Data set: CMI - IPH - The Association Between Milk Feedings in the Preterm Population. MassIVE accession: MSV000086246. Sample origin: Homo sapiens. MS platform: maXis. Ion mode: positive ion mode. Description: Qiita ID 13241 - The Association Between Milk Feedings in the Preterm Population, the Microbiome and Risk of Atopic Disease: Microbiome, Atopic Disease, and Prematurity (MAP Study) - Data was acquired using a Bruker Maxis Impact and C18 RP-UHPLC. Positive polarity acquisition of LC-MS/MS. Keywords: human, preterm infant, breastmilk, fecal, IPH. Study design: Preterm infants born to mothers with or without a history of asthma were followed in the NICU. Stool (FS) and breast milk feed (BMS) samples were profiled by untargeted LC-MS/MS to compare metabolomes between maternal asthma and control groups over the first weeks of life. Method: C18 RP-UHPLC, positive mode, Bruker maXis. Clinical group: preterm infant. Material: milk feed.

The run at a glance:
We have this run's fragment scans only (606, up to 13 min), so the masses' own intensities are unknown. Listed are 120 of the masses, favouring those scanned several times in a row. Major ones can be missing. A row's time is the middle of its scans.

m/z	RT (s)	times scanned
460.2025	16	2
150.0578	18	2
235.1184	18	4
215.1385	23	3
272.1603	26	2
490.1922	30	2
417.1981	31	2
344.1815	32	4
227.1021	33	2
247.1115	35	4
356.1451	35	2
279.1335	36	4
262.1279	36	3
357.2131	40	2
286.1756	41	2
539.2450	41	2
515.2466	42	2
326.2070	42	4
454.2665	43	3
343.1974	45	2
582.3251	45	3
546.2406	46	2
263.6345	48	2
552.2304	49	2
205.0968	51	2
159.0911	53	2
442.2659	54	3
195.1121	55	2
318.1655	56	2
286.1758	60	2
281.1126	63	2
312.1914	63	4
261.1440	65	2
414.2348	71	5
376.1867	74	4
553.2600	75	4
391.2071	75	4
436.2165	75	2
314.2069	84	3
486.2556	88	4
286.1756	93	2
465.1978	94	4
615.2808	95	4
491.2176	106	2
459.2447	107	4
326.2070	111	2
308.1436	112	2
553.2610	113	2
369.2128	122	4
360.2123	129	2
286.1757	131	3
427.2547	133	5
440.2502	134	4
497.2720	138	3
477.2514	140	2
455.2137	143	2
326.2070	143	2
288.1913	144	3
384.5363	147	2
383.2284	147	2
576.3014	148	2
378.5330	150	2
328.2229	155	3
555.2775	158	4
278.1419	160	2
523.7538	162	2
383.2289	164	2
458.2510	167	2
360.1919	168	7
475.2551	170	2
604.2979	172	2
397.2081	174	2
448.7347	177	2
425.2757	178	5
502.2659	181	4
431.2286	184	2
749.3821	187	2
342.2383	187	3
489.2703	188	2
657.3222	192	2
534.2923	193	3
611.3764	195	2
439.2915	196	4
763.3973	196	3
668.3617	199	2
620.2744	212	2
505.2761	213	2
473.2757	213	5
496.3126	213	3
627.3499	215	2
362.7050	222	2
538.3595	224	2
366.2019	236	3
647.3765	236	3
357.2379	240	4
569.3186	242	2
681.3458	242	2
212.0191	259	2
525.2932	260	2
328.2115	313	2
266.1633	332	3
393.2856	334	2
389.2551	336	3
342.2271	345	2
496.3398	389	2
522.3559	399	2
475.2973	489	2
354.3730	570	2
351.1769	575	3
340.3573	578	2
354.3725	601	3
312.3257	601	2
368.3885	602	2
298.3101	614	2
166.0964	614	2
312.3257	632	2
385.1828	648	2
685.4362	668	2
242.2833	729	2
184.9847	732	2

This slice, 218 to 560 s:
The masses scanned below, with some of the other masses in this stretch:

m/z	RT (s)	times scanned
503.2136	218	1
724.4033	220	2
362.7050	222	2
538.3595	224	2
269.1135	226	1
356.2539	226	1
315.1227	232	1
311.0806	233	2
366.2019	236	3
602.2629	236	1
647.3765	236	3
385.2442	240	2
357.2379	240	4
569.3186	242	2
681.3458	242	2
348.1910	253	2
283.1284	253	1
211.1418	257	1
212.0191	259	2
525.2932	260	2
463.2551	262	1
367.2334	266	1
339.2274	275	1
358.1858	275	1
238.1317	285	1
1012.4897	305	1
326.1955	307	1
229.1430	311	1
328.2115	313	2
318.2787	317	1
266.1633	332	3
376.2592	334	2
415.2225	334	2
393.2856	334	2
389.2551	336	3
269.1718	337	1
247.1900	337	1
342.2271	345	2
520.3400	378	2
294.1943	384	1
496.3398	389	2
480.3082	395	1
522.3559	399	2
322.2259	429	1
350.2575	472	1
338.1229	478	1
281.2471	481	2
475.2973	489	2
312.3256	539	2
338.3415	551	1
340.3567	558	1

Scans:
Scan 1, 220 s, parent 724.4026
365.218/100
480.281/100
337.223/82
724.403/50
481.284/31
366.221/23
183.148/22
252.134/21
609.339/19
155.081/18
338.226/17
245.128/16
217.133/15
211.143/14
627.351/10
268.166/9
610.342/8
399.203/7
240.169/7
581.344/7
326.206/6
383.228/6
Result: C37H54N7O8+; most likely C37H53N7O8 as [M+H]+. No structure assigned.
Peak assignments:
724.403 = C37H54N7O8+ (precursor)
480.281 = C23H38N5O6+
383.228 = C18H31N4O5+
268.166 = C13H22N3O3+
252.134 = C12H18N3O3+
245.128 = C14H17N2O2+
240.169 = C12H22N3O2+
217.133 = C13H17N2O+
211.143 = C11H19N2O2+
183.148 = C10H19N2O+
155.081 = C7H11N2O2+
Possible structures for C37H53N7O8 [M+H]+ (probability):
CCC(C)C(NC(=O)C1CCCN1C(=O)CNC(=O)C1CCCN1C(=O)C(Cc1ccccc1)NC(=O)C1CCCN1)C(=O)N1CCCC1C(=O)O (in silico) (0.15)
CC(C)CC(NC(=O)C1CCCN1C(=O)CNC(=O)C1CCCN1C(=O)C(Cc1ccccc1)NC(=O)C1CCCN1)C(=O)N1CCCC1C(=O)O (in silico) (0.03)
none of these (0.82)

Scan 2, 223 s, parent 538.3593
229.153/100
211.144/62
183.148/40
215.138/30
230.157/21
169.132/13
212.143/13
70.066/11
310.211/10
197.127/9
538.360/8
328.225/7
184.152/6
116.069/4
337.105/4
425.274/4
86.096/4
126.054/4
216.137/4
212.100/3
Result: C27H48N5O6+; most likely C27H47N5O6 as [M+H]+. No structure assigned.
Peak assignments:
538.360 = C27H48N5O6+ (precursor)
310.211 = C16H28N3O3+
229.153 = C11H21N2O3+
215.138 = C10H19N2O3+
212.143 = C15H18N+
211.144 = C11H19N2O2+
183.148 = C10H19N2O+
169.132 = C9H17N2O+
70.066 = C4H8N+

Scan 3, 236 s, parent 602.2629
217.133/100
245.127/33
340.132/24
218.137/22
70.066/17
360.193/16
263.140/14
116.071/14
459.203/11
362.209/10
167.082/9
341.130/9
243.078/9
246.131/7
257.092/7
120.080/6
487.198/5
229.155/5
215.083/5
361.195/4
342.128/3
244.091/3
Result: C29H40N5O7S+; most likely C29H39N5O7S as [M+H]+. No structure assigned.
Peak assignments:
341.130 = C19H21N2O2S+
340.132 = C15H22N3O4S+
257.092 = C14H13N2O3+
245.127 = C14H17N2O2+
229.155 = C11H21N2O3+
217.133 = C13H17N2O+
167.082 = C8H11N2O2+
120.080 = C8H10N+
116.071 = C5H10NO2+
70.066 = C4H8N+
Possible structures for C29H39N5O7S [M+H]+ (probability):
CSCCC(NC(=O)C1CCC(=O)N1)C(=O)N1CCCC1C(=O)NC(Cc1ccccc1)C(=O)N1CCCC1C(=O)O (in silico) (0.22)
none of these (0.78)

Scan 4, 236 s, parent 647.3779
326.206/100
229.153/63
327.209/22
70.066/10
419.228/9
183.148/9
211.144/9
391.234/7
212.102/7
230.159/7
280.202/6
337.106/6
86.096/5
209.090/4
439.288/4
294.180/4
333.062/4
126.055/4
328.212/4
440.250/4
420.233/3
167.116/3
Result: C32H51N6O8+; most likely C32H50N6O8 as [M+H]+. No structure assigned. Likely class: Polypeptides.
Peak assignments:
419.228 = C21H31N4O5+
326.206 = C16H28N3O4+
229.153 = C11H21N2O3+
212.102 = C9H14N3O3+
211.144 = C11H19N2O2+
183.148 = C10H19N2O+
86.096 = C5H12N+

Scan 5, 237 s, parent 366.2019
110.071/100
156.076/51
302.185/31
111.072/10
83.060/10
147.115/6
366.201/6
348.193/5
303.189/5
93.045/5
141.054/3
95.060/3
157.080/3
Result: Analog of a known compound (CCCCCCCCCC(=O)N=C(Cc1c[nH]cn1)C(=O)O); mass difference +58.0055, +C2H2O2. Formula C18H27N3O5, [M+H]+. Treat the relationship as a lead only.
Peak assignments:
366.201 = C18H28N3O5+ (precursor)
156.076 = C6H10N3O2+
110.071 = C5H8N3+
95.060 = C5H7N2+
93.045 = C5H5N2+
83.060 = C4H7N2+

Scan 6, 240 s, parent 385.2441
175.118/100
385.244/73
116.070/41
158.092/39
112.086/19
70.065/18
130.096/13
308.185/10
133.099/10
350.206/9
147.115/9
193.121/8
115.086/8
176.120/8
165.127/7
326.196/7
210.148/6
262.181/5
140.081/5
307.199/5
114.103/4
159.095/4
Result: C18H33N4O5+; most likely C18H32N4O5 as [M+H]+. No structure assigned. Likely class: Carboxylic acids and derivatives.
Peak assignments:
385.244 = C18H33N4O5+ (precursor)
350.206 = C18H28N3O4+ (loss of H2O + NH3)
326.196 = C17H28NO5+ (loss of CH5N3)
308.185 = C17H26NO4+ (loss of CH7N3O)
262.181 = C16H24NO2+
210.148 = C12H20NO2+
175.118 = C6H15N4O2+
165.127 = C11H17O+
158.092 = C6H12N3O2+
140.081 = C6H10N3O+
130.096 = C5H12N3O+
116.070 = C5H10NO2+
115.086 = C5H11N2O+
114.103 = C5H12N3+
112.086 = C5H10N3+
70.065 = C4H8N+

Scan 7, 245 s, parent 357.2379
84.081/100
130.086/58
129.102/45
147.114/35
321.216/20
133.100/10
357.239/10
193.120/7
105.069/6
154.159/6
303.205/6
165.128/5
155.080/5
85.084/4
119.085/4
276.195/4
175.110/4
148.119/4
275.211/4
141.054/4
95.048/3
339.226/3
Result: Level 3: related to FA 12:2 amide of lysine, with +O2 (+31.9898 Da). Ion C18H33N2O5+, neutral C18H32N2O5. Most simply two more oxygens, position undetermined. The scaffold is a hypothesis.
Peak assignments:
357.239 = C18H33N2O5+ (precursor)
339.226 = C18H31N2O4+ (loss of H2O)
321.216 = C18H29N2O3+ (loss of 2 H2O)
133.100 = C10H13+
130.086 = C6H12NO2+
129.102 = C6H13N2O+
119.085 = C9H11+
105.069 = C8H9+
95.048 = C6H7O+
84.081 = C5H10N+

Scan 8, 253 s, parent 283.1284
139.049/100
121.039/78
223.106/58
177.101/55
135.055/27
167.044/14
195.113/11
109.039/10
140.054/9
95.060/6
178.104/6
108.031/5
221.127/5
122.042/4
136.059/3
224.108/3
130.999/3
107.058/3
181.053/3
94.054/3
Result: C13H19N2O5+; most likely C13H18N2O5 as [M+H]+. No structure assigned.
Peak assignments:
223.106 = C11H15N2O3+ (loss of C2H4O2)
221.127 = C12H17N2O2+ (loss of CH2O3)
195.113 = C10H15N2O2+ (loss of C3H4O3)
177.101 = C10H13N2O+
167.044 = C7H7N2O3+
139.049 = C6H7N2O2+
135.055 = C7H7N2O+
121.039 = C6H5N2O+
109.039 = C5H5N2O+
95.060 = C5H7N2+

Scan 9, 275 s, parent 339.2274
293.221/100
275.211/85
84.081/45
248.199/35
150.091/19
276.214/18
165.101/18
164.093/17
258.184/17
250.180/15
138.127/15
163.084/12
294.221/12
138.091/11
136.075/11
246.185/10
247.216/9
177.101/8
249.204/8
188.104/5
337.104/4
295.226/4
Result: C18H31N2O4+; most likely C18H30N2O4 as [M+H]+. No structure assigned.
Peak assignments:
293.221 = C17H29N2O2+ (loss of CH2O2)
275.211 = C17H27N2O+ (loss of CH2O2 + H2O)
258.184 = C17H24NO+
250.180 = C15H24NO2+ (loss of C3H7NO2)
248.199 = C16H26NO+ (loss of C2H5NO3)
247.216 = C16H27N2+ (loss of C2H4O4)
246.185 = C16H24NO+ (loss of C2H7NO3)
177.101 = C10H13N2O+
165.101 = C9H13N2O+
164.093 = C9H12N2O+•
150.091 = C9H12NO+
138.127 = C9H16N+
138.091 = C8H12NO+
136.075 = C8H10NO+
84.081 = C5H10N+

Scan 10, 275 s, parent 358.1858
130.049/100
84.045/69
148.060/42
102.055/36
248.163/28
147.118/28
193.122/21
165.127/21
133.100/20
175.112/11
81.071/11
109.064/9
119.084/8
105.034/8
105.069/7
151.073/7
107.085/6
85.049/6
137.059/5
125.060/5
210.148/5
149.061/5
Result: Level 3: related to FA 11:1 amide of glutamic acid, with +CO2 (+43.9898 Da). That gives C17H27NO7 ([M+H]+). Treat the relationship as a lead only.
Peak assignments:
193.122 = C12H17O2+
148.060 = C5H10NO4+
137.059 = C8H9O2+
130.049 = C5H8NO3+
125.060 = C7H9O2+
107.085 = C8H11+
105.069 = C8H9+
102.055 = C4H8NO2+
84.045 = C4H6NO+

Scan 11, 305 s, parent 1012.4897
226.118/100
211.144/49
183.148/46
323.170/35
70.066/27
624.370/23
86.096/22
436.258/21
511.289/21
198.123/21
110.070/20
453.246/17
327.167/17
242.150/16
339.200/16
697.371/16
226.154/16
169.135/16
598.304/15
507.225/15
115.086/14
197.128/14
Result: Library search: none. No formula scored well. By mass alone: 115.086 C5H11N2O+, 86.096 C5H12N+.

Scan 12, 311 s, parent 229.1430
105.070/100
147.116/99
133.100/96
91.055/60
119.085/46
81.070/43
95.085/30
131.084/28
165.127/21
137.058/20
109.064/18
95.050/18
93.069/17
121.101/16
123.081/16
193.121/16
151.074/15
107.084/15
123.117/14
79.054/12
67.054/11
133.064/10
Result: C12H21O4+; most likely C12H20O4 as [M+H]+. No structure assigned.
Peak assignments:
193.121 = C12H17O2+ (loss of 2 H2O)
165.127 = C11H17O+ (loss of CH2O2 + H2O)
151.074 = C9H11O2+
147.116 = C11H15+
133.100 = C10H13+
133.064 = C9H9O+
123.117 = C9H15+
123.081 = C8H11O+
121.101 = C9H13+
119.085 = C9H11+
109.064 = C7H9O+
107.084 = C8H11+
105.070 = C8H9+
95.085 = C7H11+
95.050 = C6H7O+
93.069 = C7H9+
91.055 = C7H7+
81.070 = C6H9+
79.054 = C6H7+
67.054 = C5H7+

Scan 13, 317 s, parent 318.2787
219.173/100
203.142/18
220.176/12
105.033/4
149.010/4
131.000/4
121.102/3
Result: Composition C21H36NO+; not identified further.
Peak assignments:
219.173 = C15H23O+ (loss of C6H13N)
203.142 = C14H19O+

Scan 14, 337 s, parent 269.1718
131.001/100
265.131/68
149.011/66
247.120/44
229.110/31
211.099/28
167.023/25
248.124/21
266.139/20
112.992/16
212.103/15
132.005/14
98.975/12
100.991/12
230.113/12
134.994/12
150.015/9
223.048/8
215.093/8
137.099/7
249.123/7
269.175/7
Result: Composition C13H26NaO4+; not identified further. This ion alone may not settle the call. Much of the strong signal is not assigned to this ion.

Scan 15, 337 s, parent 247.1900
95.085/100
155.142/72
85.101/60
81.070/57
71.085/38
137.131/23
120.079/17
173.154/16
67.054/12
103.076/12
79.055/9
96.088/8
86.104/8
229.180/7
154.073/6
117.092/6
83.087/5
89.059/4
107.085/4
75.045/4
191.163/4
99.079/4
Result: C13H27O4+ fits the precursor's mass; [M+H]+ of C13H26O4. Structure not assigned.
Peak assignments:
229.180 = C13H25O3+ (loss of H2O)
173.154 = C10H21O2+ (loss of C3H6O2)
155.142 = C10H19O+ (loss of C3H8O3)
137.131 = C10H17+
117.092 = C6H13O2+
107.085 = C8H11+
103.076 = C5H11O2+
95.085 = C7H11+
89.059 = C4H9O2+
85.101 = C6H13+
81.070 = C6H9+
79.055 = C6H7+
75.045 = C3H7O2+
71.085 = C5H11+
67.054 = C5H7+

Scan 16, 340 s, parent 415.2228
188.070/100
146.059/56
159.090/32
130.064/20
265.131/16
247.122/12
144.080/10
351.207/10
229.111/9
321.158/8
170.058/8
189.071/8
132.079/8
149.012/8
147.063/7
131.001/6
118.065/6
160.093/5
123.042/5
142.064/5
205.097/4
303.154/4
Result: C23H31N2O5+; most likely C23H30N2O5 as [M+H]+. No structure assigned.
Peak assignments:
351.207 = C22H27N2O2+ (loss of CH2O2 + H2O)
321.158 = C20H21N2O2+
265.131 = C14H19NO4+•
205.097 = C11H13N2O2+
188.070 = C11H10NO2+
170.058 = C11H8NO+
159.090 = C10H11N2+
146.059 = C9H8NO+
144.080 = C10H10N+
142.064 = C10H8N+
130.064 = C9H8N+
118.065 = C8H8N+

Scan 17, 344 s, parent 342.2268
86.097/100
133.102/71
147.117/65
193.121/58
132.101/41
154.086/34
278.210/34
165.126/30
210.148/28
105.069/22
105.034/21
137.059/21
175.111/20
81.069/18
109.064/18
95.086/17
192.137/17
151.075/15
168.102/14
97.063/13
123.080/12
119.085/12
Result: C18H32NO5+; most likely C18H31NO5 as [M+H]+. No structure assigned.
Peak assignments:
278.210 = C17H28NO2+ (loss of CH2O2 + H2O)
210.148 = C12H20NO2+
193.121 = C12H17O2+
192.137 = C12H18NO+
175.111 = C12H15O+
168.102 = C9H14NO2+
165.126 = C11H17O+
154.086 = C8H12NO2+
151.075 = C9H11O2+
147.117 = C11H15+
137.059 = C8H9O2+
132.101 = C6H14NO2+
123.080 = C8H11O+
119.085 = C9H11+
109.064 = C7H9O+
105.069 = C8H9+
105.034 = C7H5O+
95.086 = C7H11+
86.097 = C5H12N+
81.069 = C6H9+

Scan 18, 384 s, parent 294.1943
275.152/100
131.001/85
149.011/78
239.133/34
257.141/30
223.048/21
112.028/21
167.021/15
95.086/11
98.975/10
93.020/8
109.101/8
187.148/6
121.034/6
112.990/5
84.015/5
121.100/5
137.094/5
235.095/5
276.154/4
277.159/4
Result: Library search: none. No formula scored well. By mass alone: 121.100 C9H13+, 109.101 C8H13+.

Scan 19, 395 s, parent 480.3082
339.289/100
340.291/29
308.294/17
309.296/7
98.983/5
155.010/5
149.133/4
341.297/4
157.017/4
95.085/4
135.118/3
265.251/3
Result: Fragments are those of a lysophosphatidylethanolamine. Mass fits LPE 18:1, C23H46NO7P, as [M+H]+.
Peak assignments:
339.289 = C21H39O3+
308.294 = C20H38NO+
155.010 = C3H8O5P+
149.133 = C11H17+

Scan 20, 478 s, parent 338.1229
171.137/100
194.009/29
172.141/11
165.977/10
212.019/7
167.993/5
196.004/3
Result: C17H24NO2S2+; most likely C17H23NO2S2 as [M+H]+. No structure assigned.
Peak assignments:
212.019 = C9H10NOS2+
194.009 = C9H8NS2+
171.137 = C10H19O2+
167.993 = C7H6NS2+
165.977 = C7H4NS2+
Possible structures for C17H23NO2S2 [M+H]+ (probability):
CCCCCCCC(=O)OCCSc1nc2ccccc2s1 (in silico) (0.23)
none of these (0.77)

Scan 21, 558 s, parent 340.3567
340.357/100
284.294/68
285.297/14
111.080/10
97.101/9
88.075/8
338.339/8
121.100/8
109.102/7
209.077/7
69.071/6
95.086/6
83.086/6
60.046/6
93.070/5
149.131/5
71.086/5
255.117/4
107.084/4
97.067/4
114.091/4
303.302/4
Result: Composition C22H46NO+; not identified further.
Peak assignments:
340.357 = C22H46NO+ (precursor)
284.294 = C18H38NO+ (loss of C4H8)
121.100 = C9H13+
114.091 = C6H12NO+
111.080 = C7H11O+
107.084 = C8H11+
97.101 = C7H13+
95.086 = C7H11+
93.070 = C7H9+
88.075 = C4H10NO+
83.086 = C6H11+
71.086 = C5H11+
Possible structures for C22H45NO [M+H]+ (probability):
N-butyloctadecanamide, CCCCCCCCCCCCCCCCCC(=O)NCCCC (0.15)
none of these (0.85)

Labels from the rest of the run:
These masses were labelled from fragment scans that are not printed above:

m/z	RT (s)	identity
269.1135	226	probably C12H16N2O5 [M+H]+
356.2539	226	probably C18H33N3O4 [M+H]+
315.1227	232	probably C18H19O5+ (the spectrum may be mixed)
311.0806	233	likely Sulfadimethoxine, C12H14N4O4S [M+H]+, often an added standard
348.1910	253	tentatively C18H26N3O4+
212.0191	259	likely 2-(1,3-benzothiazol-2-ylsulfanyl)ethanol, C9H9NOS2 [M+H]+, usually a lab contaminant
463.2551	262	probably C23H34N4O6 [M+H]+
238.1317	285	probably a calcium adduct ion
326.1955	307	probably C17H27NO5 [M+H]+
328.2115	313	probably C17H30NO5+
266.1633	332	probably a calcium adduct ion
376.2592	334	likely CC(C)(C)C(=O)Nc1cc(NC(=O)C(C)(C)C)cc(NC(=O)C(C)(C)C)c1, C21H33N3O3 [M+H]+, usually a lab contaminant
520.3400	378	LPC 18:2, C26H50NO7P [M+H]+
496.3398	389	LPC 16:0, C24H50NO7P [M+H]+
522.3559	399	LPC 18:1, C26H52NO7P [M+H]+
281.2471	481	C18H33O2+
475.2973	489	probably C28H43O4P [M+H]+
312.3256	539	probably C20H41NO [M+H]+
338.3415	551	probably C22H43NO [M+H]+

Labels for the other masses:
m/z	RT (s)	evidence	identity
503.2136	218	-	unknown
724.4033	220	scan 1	probably C37H53N7O8 [M+H]+
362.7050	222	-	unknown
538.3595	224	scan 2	probably C27H47N5O6 [M+H]+
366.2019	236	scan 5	probably C18H27N3O5 [M+H]+
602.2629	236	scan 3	probably C29H39N5O7S [M+H]+
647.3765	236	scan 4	probably C32H50N6O8 [M+H]+
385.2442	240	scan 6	probably C18H32N4O5 [M+H]+
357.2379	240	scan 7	C18H33N2O5+
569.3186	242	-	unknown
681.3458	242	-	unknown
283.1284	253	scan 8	probably C13H18N2O5 [M+H]+
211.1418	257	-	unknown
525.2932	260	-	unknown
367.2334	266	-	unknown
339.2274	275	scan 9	probably C18H30N2O4 [M+H]+
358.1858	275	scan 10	probably C17H27NO7 [M+H]+
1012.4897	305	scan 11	unknown
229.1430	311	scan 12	probably C12H20O4 [M+H]+
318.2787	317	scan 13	C21H36NO+
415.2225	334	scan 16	probably C23H30N2O5 [M+H]+
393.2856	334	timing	probably [M+NH4]+ of the molecule that gives 376.2592 (C21H33N3O3), usually a lab contaminant
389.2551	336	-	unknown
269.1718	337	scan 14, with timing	probably [M+Na]+ of the molecule that gives 247.1900 (C13H26O4)
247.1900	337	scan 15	probably C13H26O4 [M+H]+
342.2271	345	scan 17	probably C18H31NO5 [M+H]+
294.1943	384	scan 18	unknown
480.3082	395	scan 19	LPE 18:1, C23H46NO7P [M+H]+
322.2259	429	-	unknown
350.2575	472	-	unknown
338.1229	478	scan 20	probably C17H23NO2S2 [M+H]+
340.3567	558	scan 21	C22H46NO+

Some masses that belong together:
- At 334 s, 2 masses probably come from one molecule, likely CC(C)(C)C(=O)Nc1cc(NC(=O)C(C)(C)C)cc(NC(=O)C(C)(C)C)c1 (C21H33N3O3), usually a lab contaminant: 376.2592 [M+H]+ and 393.2856 [M+NH4]+.
- At 337 s, 2 masses probably come from one molecule, C13H26O4: 247.1900 [M+H]+ and 269.1718 [M+Na]+.